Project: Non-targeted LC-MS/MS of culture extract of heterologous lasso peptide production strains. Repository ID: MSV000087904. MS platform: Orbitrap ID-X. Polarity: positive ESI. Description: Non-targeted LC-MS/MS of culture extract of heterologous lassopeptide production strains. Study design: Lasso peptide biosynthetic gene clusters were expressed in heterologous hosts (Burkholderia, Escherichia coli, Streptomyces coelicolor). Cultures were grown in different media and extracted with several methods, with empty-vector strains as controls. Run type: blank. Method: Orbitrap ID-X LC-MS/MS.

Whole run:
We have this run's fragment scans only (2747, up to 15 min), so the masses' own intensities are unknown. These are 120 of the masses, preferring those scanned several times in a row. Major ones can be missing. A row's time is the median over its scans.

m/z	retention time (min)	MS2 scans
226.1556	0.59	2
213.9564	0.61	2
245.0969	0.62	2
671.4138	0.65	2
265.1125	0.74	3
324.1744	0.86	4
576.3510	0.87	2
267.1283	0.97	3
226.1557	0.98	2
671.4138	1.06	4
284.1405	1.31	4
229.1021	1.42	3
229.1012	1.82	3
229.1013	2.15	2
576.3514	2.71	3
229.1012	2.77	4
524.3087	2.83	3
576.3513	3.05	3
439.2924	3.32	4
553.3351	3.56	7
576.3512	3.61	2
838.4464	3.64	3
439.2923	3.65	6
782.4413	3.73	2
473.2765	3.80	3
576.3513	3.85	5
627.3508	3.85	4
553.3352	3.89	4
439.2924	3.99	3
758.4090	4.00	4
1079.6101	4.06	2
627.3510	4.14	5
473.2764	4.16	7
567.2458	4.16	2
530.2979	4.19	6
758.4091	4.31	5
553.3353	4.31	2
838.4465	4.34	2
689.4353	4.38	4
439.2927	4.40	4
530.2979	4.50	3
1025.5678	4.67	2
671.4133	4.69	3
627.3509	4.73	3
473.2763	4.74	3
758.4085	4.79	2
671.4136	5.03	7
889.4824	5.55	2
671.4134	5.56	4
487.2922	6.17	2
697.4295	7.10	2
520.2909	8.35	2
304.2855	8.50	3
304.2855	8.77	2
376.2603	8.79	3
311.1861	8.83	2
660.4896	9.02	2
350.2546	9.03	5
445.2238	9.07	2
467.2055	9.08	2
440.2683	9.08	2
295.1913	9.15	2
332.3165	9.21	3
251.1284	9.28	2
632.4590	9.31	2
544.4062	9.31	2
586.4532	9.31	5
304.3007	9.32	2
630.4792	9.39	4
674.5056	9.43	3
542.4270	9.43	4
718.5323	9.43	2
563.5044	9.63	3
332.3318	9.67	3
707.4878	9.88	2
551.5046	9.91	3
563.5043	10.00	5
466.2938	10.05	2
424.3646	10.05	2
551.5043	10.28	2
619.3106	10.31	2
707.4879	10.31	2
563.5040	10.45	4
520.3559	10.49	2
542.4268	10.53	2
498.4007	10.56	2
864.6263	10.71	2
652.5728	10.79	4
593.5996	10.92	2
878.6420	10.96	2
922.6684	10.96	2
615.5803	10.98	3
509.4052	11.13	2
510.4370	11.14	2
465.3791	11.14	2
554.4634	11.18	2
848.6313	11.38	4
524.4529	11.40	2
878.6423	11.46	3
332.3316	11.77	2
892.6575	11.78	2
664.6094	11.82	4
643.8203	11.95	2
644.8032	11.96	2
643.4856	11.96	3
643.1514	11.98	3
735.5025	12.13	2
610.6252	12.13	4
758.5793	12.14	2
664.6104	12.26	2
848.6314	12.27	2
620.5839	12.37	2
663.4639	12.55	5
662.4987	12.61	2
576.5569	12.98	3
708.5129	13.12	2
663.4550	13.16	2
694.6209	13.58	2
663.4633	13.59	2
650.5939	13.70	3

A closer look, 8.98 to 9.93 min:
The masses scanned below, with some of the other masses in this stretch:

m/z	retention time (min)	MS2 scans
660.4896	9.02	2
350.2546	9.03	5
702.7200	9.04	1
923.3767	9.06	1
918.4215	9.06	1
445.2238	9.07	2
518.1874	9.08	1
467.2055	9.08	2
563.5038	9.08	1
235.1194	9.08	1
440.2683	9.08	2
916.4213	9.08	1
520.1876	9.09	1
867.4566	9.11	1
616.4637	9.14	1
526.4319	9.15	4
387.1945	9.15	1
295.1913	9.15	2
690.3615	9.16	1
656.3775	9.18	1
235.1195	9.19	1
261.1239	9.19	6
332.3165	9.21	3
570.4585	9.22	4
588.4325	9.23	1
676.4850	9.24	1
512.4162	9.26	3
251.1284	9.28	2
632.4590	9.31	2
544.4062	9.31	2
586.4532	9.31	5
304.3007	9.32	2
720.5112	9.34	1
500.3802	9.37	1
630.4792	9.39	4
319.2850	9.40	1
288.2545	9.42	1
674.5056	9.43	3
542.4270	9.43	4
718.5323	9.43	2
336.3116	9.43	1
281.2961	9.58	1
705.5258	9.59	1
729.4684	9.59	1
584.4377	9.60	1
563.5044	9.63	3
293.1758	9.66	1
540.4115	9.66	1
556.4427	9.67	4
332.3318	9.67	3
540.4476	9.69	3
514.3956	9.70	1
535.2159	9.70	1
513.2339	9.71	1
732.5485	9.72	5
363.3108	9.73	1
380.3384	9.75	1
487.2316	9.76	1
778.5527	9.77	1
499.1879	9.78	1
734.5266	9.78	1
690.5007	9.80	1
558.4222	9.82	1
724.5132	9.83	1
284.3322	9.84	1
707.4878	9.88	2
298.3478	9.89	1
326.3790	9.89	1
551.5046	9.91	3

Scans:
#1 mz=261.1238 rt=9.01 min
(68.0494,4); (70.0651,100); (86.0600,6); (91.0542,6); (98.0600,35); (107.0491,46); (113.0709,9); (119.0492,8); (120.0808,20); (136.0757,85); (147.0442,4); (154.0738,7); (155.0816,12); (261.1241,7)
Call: Neutral formula C14H16N2O3 ([M+H]+); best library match cyclo(tyrosyl-prolyl), SMILES O=C1C(Cc2ccc(O)cc2)N=C(O)C2CCCN12.
Peaks: 70.0651 C4H8N+ pyrrolinium (proline/pyrrolidine immonium) | 98.0600 C5H8NO+ | 107.0491 C7H7O+ hydroxybenzyl | 113.0709 C5H9N2O+ | 119.0492 C8H7O+ | 136.0757 C8H10NO+ tyrosine immonium | 147.0442 C9H7O2+ | 155.0816 C7H11N2O2+ | 261.1241 C14H17N2O3+ (precursor)

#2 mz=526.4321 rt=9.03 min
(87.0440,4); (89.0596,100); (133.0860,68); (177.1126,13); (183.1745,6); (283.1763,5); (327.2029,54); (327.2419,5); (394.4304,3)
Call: Ion C27H60NO8+, likely [M+NH4]+ of C27H56O8; structure open. Likely class: Organooxygen compounds.
Ranked candidates for C27H56O8 [M+NH4]+: 0.19 CCCCCCCCCCCCCOCCOCCOCCOCCOCCOCCOCCO | 0.10 CCCCCCCCCCCC(C)OCCOCCOCCOCCOCCOCCOCCO (in silico) | 0.71 not listed
Peaks: 87.0440 C4H7O2+ | 183.1745 C12H23O+

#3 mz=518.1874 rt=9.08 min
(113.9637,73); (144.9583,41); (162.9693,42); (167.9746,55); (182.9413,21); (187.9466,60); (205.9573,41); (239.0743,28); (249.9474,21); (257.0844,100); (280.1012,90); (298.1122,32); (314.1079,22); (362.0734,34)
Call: Likely iron adduct ion: FeC16H38N4O11+.

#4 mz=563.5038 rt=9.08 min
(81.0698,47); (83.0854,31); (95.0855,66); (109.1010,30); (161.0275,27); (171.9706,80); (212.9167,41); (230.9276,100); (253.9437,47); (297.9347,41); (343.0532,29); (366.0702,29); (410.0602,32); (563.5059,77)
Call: Tentative composition C36H67O4+. A better scan would help confirm this. Much of the strong signal is not assigned to this ion.

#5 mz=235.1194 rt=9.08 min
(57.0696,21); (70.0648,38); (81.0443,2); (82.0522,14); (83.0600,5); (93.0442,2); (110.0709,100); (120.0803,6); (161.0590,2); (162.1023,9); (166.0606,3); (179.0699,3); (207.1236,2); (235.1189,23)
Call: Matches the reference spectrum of Cyclo(his-pro). Formula C11H14N4O2, ion [M+H]+, structure O=C1NC(Cc2cnc[nH]2)C(=O)N2CCCC12. (Organic acids and derivatives / Carboxylic acids and derivatives).
Peaks: 70.0648 C4H8N+ | 81.0443 C4H5N2+ | 83.0600 C4H7N2+ | 93.0442 C5H5N2+ | 110.0709 C5H8N3+ | 162.1023 C9H12N3+ | 166.0606 C7H8N3O2+ | 207.1236 C10H15N4O+ | 235.1189 C11H15N4O2+ (precursor)

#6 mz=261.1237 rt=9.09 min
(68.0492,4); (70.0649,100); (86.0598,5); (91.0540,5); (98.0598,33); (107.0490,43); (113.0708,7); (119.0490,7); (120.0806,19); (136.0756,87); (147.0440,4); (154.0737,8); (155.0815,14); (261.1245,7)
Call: Neutral formula C14H16N2O3 ([M+H]+); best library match cyclo(tyrosyl-prolyl), SMILES O=C1C(Cc2ccc(O)cc2)N=C(O)C2CCCN12.
Peaks: 70.0649 C4H8N+ pyrrolinium (proline/pyrrolidine immonium) | 98.0598 C5H8NO+ | 107.0490 C7H7O+ hydroxybenzyl | 113.0708 C5H9N2O+ | 119.0490 C8H7O+ | 136.0756 C8H10NO+ tyrosine immonium | 147.0440 C9H7O2+ | 155.0815 C7H11N2O2+ | 261.1245 C14H17N2O3+ (precursor)

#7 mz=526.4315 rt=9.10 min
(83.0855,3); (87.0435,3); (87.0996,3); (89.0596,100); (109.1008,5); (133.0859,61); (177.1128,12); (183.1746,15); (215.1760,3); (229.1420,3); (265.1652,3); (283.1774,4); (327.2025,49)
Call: Ion C27H60NO8+, likely [M+NH4]+ of C27H56O8; structure open. Likely class: Organooxygen compounds.
Ranked candidates for C27H56O8 [M+NH4]+: 0.19 CCCCCCCCCCCCCOCCOCCOCCOCCOCCOCCOCCO | 0.10 CCCCCCCCCCCC(C)OCCOCCOCCOCCOCCOCCOCCO (in silico) | 0.71 not listed
Peaks: 109.1008 C8H13+ | 183.1746 C12H23O+

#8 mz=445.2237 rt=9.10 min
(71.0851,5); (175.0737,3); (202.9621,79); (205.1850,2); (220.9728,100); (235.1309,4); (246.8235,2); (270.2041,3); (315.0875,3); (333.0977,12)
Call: Likely Docusate, CCCCC(CC)COC(=O)CC(C(=O)OCC(CC)CCCC)S(=O)(=O)O (C20H38O7S, [M+Na]+).
Ranked candidates for C20H38O7S [M+Na]+: 0.90 Docusate, CCCCC(CC)COC(=O)CC(C(=O)OCC(CC)CCCC)S(=O)(=O)O | 0.10 not listed
Peaks: 71.0851 C5H11+ | 202.9621 C4H4NaO6S+ | 220.9728 C4H6NaO7S+ | 333.0977 C12H22NaO7S+

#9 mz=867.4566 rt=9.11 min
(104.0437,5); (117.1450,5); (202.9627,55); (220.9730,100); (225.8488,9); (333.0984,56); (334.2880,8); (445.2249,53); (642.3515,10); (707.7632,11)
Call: Comes out with scan 8, and the two masses fit one molecule, C20H38O7S, as [M+Na]+ there and [2M+Na]+ here. That would make the ion C40H76NaO14S2+.
Peaks: 445.2249 C22H37O7S+

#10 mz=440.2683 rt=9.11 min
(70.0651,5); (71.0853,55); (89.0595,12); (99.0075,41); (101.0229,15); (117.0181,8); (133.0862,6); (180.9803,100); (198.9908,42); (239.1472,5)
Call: Elutes with scan 8, and together they fit one molecule, C20H38O7S, as [M+Na]+ there and [M+NH4]+ here. C20H38O7S, [M+NH4]+: Docusate or an isomer (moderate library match). C(=O)(OCC(CC)CCCC)C(CC(=O)OCC(CC)CCCC)S(=O)(=O)O.
Peaks: 71.0853 C5H11+ | 99.0075 C4H3O3+ | 101.0229 C4H5O3+ | 117.0181 C4H5O4+ | 180.9803 C4H5O6S+ | 198.9908 C4H7O7S+

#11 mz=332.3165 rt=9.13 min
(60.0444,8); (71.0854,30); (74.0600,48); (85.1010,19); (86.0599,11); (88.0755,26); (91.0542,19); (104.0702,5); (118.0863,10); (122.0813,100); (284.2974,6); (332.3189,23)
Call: Tentative composition C19H42NO3+.
Peaks: 60.0444 C2H6NO+ | 71.0854 C5H11+ | 74.0600 C3H8NO+ | 85.1010 C6H13+ | 86.0599 C4H8NO+ | 88.0755 C4H10NO+ | 91.0542 C7H7+ | 104.0702 C4H10NO2+ | 118.0863 C5H12NO2+ | 122.0813 C4H12NO3+ | 332.3189 C19H42NO3+ (precursor)

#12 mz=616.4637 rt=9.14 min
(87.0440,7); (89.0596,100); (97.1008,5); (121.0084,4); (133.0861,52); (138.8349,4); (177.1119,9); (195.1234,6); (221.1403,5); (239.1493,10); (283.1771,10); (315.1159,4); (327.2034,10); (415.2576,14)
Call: [M+NH4]+ of C30H62O11; a weak lead is CCCCCCCCCCOCCOCCOCCOCCOCCOCCOCCOCCOCCOCCO or something close to it. Likely class: Organooxygen compounds.
Ranked candidates for C30H62O11 [M+NH4]+: 0.34 CCCCCCCCCCOCCOCCOCCOCCOCCOCCOCCOCCOCCOCCO | 0.66 not listed
Peaks: 87.0440 C4H7O2+ | 89.0596 C4H9O2+ | 97.1008 C7H13+ | 195.1234 C8H19O5+ | 239.1493 C10H23O6+

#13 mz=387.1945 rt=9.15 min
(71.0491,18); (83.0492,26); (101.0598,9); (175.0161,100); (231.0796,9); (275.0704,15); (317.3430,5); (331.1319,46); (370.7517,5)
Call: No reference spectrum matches. No formula scored well. Mass differences fit C4H8 to 331.1319. Low-mass fragments fit 101.0598 C5H9O2+, 83.0492 C5H7O+, 71.0491 C4H7O+.

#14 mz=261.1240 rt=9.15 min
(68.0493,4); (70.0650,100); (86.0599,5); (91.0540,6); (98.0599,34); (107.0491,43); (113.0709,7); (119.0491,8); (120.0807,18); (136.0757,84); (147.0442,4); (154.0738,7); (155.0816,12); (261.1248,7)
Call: Level 2: cyclo(tyrosyl-prolyl) | C14H16N2O3 | [M+H]+ | O=C1C(Cc2ccc(O)cc2)N=C(O)C2CCCN12.
Peaks: 70.0650 C4H8N+ pyrrolinium (proline/pyrrolidine immonium) | 98.0599 C5H8NO+ | 107.0491 C7H7O+ hydroxybenzyl | 113.0709 C5H9N2O+ | 119.0491 C8H7O+ | 136.0757 C8H10NO+ tyrosine immonium | 147.0442 C9H7O2+ | 155.0816 C7H11N2O2+ | 261.1248 C14H17N2O3+ (precursor)

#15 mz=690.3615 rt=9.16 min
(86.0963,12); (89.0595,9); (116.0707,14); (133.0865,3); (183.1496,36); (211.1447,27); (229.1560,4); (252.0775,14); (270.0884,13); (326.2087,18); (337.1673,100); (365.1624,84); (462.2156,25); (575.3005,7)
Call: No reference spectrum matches. No formula scored well. Low-mass fragments fit 116.0707 C5H10NO2+, 89.0595 C4H9O2+, 86.0963 C5H12N+.

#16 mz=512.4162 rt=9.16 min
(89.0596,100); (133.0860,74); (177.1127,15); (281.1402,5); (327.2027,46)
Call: Ion C26H58NO8+, likely [M+NH4]+ of C26H54O8; structure open. Likely class: Organooxygen compounds.
Peaks: 89.0596 C4H9O2+

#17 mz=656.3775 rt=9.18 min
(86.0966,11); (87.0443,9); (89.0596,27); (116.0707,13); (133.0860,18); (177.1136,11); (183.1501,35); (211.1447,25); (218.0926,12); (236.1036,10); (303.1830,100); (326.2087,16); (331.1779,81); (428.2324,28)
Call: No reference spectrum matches. No formula scored well. Low-mass fragments fit 116.0707 C5H10NO2+, 89.0596 C4H9O2+, 87.0443 C4H7O2+, 86.0966 C5H12N+. Possible markers: 89.0596 (polyethylene glycol unit).

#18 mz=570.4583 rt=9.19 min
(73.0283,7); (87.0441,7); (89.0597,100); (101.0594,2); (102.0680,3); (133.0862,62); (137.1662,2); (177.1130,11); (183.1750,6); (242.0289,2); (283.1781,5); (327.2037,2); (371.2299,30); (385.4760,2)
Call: Ion C29H64NO9+, likely [M+NH4]+ of C29H60O9; structure open.
Ranked candidates for C29H60O9 [M+NH4]+: 0.26 CCCCCCCCCCCC(C)OCCOCCOCCOCCOCCOCCOCCOCCO | 0.14 CCCCCCCCCCCCCOCCOCCOCCOCCOCCOCCOCCOCCO | 0.04 CCCCCCCCCCC(CC)OCCOCCOCCOCCOCCOCCOCCOCCO (in silico) | 0.03 CCCCCCC(CCCCCC)OCCOCCOCCOCCOCCOCCOCCOCCO (in silico) | 0.53 not listed
Peaks: 73.0283 C3H5O2+ | 87.0441 C4H7O2+ | 89.0597 C4H9O2+ | 183.1750 C12H23O+

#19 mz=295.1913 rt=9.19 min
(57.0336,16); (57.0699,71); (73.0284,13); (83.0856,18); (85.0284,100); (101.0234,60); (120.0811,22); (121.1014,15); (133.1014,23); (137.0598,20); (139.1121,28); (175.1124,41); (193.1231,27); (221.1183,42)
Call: Level 3: C17H26O4 | [M+H]+ | 6-Gingerol or isomer | CCCCCC(O)CC(=O)CCc1ccc(O)c(OC)c1 Alternative with the same formula: COc1ccc(CC(=O)OCCCCCCCCO)cc1.
Peaks: 85.0284 C4H5O2+ | 101.0234 C4H5O3+ | 121.1014 C9H13+ | 137.0598 C8H9O2+ | 139.1121 C9H15O+ | 175.1124 C12H15O+ | 193.1231 C12H17O2+

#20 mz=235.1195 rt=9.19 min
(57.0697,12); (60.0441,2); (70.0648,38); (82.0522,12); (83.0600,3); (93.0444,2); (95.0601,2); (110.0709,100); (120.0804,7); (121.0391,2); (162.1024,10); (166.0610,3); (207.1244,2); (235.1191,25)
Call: Cyclo(his-pro), C11H14N4O2, [M+H]+, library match (level 2). SMILES c1nc[nH]c1CC1NC(=O)C2CCCN2C1=O. Class: Organic acids and derivatives / Carboxylic acids and derivatives.
Peaks: 70.0648 C4H8N+ | 83.0600 C4H7N2+ | 93.0444 C5H5N2+ | 95.0601 C5H7N2+ | 110.0709 C5H8N3+ | 121.0391 C6H5N2O+ | 162.1024 C9H12N3+ | 166.0610 C7H8N3O2+ | 207.1244 C10H15N4O+ | 235.1191 C11H15N4O2+ (precursor)

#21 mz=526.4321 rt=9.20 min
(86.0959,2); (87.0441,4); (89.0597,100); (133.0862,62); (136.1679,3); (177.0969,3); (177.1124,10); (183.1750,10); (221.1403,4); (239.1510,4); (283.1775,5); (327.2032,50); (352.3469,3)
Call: Ion C27H60NO8+, likely [M+NH4]+ of C27H56O8; structure open. Likely class: Organooxygen compounds.
Ranked candidates for C27H56O8 [M+NH4]+: 0.19 CCCCCCCCCCCCCOCCOCCOCCOCCOCCOCCOCCO | 0.10 CCCCCCCCCCCC(C)OCCOCCOCCOCCOCCOCCOCCO (in silico) | 0.71 not listed
Peaks: 183.1750 C12H23O+

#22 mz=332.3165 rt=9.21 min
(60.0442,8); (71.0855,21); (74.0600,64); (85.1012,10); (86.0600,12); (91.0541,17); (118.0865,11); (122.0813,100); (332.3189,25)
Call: Tentative composition C19H42NO3+.
Peaks: 60.0442 C2H6NO+ | 71.0855 C5H11+ | 74.0600 C3H8NO+ | 85.1012 C6H13+ | 86.0600 C4H8NO+ | 91.0541 C7H7+ | 118.0865 C5H12NO2+ | 122.0813 C4H12NO3+ | 332.3189 C19H42NO3+ (precursor)

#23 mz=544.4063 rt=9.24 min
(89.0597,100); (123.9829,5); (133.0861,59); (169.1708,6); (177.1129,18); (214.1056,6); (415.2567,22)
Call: [M+NH4]+ of C26H54O10; best candidate, uncertain: CCCCCCCCOCCOCCOCCOCCOCCOCCOCCOCCOCCO. Likely class: Organooxygen compounds.
Ranked candidates for C26H54O10 [M+NH4]+: 0.64 CCCCCCCCOCCOCCOCCOCCOCCOCCOCCOCCOCCO | 0.04 CCCCC(CC)COCCOCCOCCOCCOCCOCCOCCOCCOCCO | 0.32 not listed
Peaks: 89.0597 C4H9O2+

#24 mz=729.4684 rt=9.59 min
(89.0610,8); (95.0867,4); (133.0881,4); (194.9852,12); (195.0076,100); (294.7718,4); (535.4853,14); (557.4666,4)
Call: Tentative composition C37H71NaO10P+.
Peaks: 557.4666 C31H67NaO4P+

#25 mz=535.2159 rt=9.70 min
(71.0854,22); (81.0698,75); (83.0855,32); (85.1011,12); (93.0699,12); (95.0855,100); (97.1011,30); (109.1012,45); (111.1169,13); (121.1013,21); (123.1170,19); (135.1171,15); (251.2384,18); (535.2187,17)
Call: Tentative composition C25H36NaO11+. This ion alone may not settle the call.
Peaks: 71.0854 C5H11+ | 81.0698 C6H9+ | 83.0855 C6H11+ | 85.1011 C6H13+ | 93.0699 C7H9+ | 95.0855 C7H11+ | 97.1011 C7H13+ | 109.1012 C8H13+ | 111.1169 C8H15+ | 121.1013 C9H13+ | 123.1170 C9H15+ | 135.1171 C10H15+ | 535.2187 C25H36NaO11+ (precursor)

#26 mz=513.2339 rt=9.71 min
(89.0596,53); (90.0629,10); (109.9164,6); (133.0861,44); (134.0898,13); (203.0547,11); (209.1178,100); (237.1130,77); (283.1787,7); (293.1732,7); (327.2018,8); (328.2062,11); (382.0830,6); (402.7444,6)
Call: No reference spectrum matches. No formula scored well. Low-mass fragments fit 89.0596 C4H9O2+. Possible markers: 89.0596 (polyethylene glycol unit).

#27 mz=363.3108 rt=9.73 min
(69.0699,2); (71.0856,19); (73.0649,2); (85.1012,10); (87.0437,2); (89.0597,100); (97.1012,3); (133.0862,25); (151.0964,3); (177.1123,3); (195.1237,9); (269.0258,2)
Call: Likely 3,6,9,12-Tetraoxatetracosan-1-ol, CCCCCCCCCCCCOCCOCCOCCOCCO or a close isomer (C20H42O5, [M+H]+). Likely class: Organooxygen compounds.
Peaks: 71.0856 C5H11+ | 85.1012 C6H13+ | 195.1237 C8H19O5+

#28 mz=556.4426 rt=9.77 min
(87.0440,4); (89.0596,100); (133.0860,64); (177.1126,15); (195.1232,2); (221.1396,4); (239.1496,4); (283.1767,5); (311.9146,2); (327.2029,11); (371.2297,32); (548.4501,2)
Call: Likely Octaethylene glycol monododecyl ether, CCCCCCCCCCCCOCCOCCOCCOCCOCCOCCOCCOCCO or a close isomer (C28H58O9, [M+NH4]+). Likely class: Organooxygen compounds.
Peaks: 87.0440 C4H7O2+ | 89.0596 C4H9O2+

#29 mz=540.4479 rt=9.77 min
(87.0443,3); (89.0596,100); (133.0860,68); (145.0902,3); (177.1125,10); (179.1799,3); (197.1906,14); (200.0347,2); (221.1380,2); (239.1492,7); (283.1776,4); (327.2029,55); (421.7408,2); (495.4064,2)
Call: [M+NH4]+ of C28H58O8; a weak lead is CCCCCCCCCCCCCCOCCOCCOCCOCCOCCOCCOCCO or something close to it. Likely class: Organooxygen compounds.
Peaks: 197.1906 C13H25O+ | 239.1492 C10H23O6+

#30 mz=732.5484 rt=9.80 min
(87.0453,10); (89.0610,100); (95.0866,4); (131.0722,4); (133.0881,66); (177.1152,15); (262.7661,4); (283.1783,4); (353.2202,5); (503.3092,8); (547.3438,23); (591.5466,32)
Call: Tentative composition C36H78NO13+. A better scan would help confirm this.

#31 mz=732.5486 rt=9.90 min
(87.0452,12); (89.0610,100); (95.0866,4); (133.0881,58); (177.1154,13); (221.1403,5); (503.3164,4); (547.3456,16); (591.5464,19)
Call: Tentative composition C36H78NO13+. A better scan would help confirm this.

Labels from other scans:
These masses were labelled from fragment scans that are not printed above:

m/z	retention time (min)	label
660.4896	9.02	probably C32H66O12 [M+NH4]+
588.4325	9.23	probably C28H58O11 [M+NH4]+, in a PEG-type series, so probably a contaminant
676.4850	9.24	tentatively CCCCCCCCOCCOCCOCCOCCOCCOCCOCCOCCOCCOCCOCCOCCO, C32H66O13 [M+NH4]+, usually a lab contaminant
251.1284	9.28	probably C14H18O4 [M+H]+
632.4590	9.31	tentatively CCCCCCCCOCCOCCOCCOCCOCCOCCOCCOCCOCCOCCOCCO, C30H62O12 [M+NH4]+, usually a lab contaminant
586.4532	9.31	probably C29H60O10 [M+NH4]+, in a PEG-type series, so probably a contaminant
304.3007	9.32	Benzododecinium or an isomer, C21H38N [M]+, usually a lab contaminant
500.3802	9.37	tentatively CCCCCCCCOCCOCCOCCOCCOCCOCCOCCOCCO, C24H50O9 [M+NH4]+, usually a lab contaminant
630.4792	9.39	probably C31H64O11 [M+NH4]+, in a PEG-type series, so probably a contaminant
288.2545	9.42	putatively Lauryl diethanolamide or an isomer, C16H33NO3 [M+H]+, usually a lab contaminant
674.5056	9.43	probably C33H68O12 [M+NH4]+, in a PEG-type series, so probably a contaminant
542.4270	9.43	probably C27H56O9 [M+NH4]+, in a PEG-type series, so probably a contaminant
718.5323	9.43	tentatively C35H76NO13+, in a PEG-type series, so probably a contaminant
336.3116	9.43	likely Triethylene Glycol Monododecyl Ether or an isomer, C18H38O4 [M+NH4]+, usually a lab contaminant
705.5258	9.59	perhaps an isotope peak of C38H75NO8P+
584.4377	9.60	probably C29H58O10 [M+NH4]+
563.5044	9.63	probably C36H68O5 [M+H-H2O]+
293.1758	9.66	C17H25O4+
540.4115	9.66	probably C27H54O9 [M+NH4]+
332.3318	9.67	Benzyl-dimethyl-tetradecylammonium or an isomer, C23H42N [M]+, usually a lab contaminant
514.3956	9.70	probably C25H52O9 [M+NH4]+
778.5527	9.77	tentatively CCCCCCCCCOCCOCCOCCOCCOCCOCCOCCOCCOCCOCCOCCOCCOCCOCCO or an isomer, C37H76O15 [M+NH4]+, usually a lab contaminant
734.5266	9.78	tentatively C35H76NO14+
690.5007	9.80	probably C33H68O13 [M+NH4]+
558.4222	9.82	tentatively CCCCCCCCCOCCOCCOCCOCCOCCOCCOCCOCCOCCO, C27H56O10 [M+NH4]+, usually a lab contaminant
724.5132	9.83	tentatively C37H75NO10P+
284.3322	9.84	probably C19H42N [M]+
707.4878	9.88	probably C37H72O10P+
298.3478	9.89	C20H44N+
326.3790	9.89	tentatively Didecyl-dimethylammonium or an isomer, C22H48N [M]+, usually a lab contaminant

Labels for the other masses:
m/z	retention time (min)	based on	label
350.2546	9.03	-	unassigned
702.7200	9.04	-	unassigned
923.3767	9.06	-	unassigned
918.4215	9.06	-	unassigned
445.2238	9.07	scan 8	likely Docusate, C20H38O7S [M+Na]+, usually a lab contaminant
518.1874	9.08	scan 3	probably an iron adduct ion
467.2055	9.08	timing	probably [M+2Na-H]+ of the molecule that gives 445.2238 (likely Docusate), usually a lab contaminant
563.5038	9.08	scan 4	tentatively C36H67O4+ (the spectrum may be mixed)
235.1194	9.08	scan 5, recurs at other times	putatively Cyclo(his-pro), C11H14N4O2 [M+H]+ (perhaps background, or a peak's tail)
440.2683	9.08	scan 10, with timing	probably [M+NH4]+ of the molecule that gives 445.2238 (likely Docusate), usually a lab contaminant
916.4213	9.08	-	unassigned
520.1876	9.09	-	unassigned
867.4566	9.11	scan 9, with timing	probably [2M+Na]+ of the molecule that gives 445.2238 (likely Docusate), usually a lab contaminant
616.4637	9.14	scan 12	tentatively CCCCCCCCCCOCCOCCOCCOCCOCCOCCOCCOCCOCCOCCO or an isomer, C30H62O11 [M+NH4]+, usually a lab contaminant
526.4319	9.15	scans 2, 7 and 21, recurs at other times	probably C27H56O8 [M+NH4]+ (perhaps background, or a peak's tail)
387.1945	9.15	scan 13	unassigned
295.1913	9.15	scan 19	tentatively 6-Gingerol or an isomer, C17H26O4 [M+H]+
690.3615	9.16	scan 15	unassigned
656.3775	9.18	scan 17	unassigned
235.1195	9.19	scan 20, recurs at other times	putatively Cyclo(his-pro), C11H14N4O2 [M+H]+ (perhaps background, or a peak's tail)
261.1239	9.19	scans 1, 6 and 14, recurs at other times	putatively cyclo(tyrosyl-prolyl), C14H16N2O3 [M+H]+ (perhaps background, or a peak's tail)
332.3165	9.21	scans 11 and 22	tentatively C19H42NO3+
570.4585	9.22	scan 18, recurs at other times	probably C29H60O9 [M+NH4]+ (perhaps background, or a peak's tail)
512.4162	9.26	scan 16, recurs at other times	probably C26H54O8 [M+NH4]+ (perhaps background, or a peak's tail)
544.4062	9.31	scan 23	tentatively CCCCCCCCOCCOCCOCCOCCOCCOCCOCCOCCOCCO, C26H54O10 [M+NH4]+, usually a lab contaminant
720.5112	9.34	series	probably a PEG-type polymer or detergent, one of a series 44.026 Da apart in neutral mass
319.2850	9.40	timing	probably [M+H]+ of the molecule that gives 336.3116 (likely Triethylene Glycol Monododecyl Ether or an isomer), usually a lab contaminant
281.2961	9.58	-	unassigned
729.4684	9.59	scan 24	tentatively C37H71NaO10P+
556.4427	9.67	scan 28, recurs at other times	likely Octaethylene glycol monododecyl ether or an isomer, C28H58O9 [M+NH4]+, usually a lab contaminant (perhaps background, or a peak's tail)
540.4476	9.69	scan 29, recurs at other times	tentatively CCCCCCCCCCCCCCOCCOCCOCCOCCOCCOCCOCCO or an isomer, C28H58O8 [M+NH4]+, usually a lab contaminant (perhaps background, or a peak's tail)
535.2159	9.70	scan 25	tentatively C25H36NaO11+
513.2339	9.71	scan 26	unassigned
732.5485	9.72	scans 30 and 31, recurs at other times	tentatively C36H78NO13+ (perhaps background, or a peak's tail)
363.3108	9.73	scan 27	likely 3,6,9,12-Tetraoxatetracosan-1-ol or an isomer, C20H42O5 [M+H]+, usually a lab contaminant
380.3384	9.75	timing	probably [M+NH4]+ of the molecule that gives 363.3108 (likely 3,6,9,12-Tetraoxatetracosan-1-ol or an isomer), usually a lab contaminant
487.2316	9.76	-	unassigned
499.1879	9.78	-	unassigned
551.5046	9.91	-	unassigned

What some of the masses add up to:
- At 9.07 min, 4 masses probably come from one molecule, likely Docusate (C20H38O7S), usually a lab contaminant: 445.2238 [M+Na]+, 440.2683 [M+NH4]+, 467.2055 [M+2Na-H]+ and 867.4566 [2M+Na]+.
- At 9.43 min, 2 masses probably come from one molecule, likely Triethylene Glycol Monododecyl Ether or an isomer (C18H38O4), usually a lab contaminant: 336.3116 [M+NH4]+ and 319.2850 [M+H]+.
- At 9.73 min, 2 masses probably come from one molecule, likely 3,6,9,12-Tetraoxatetracosan-1-ol or an isomer (C20H42O5), usually a lab contaminant: 363.3108 [M+H]+ and 380.3384 [M+NH4]+.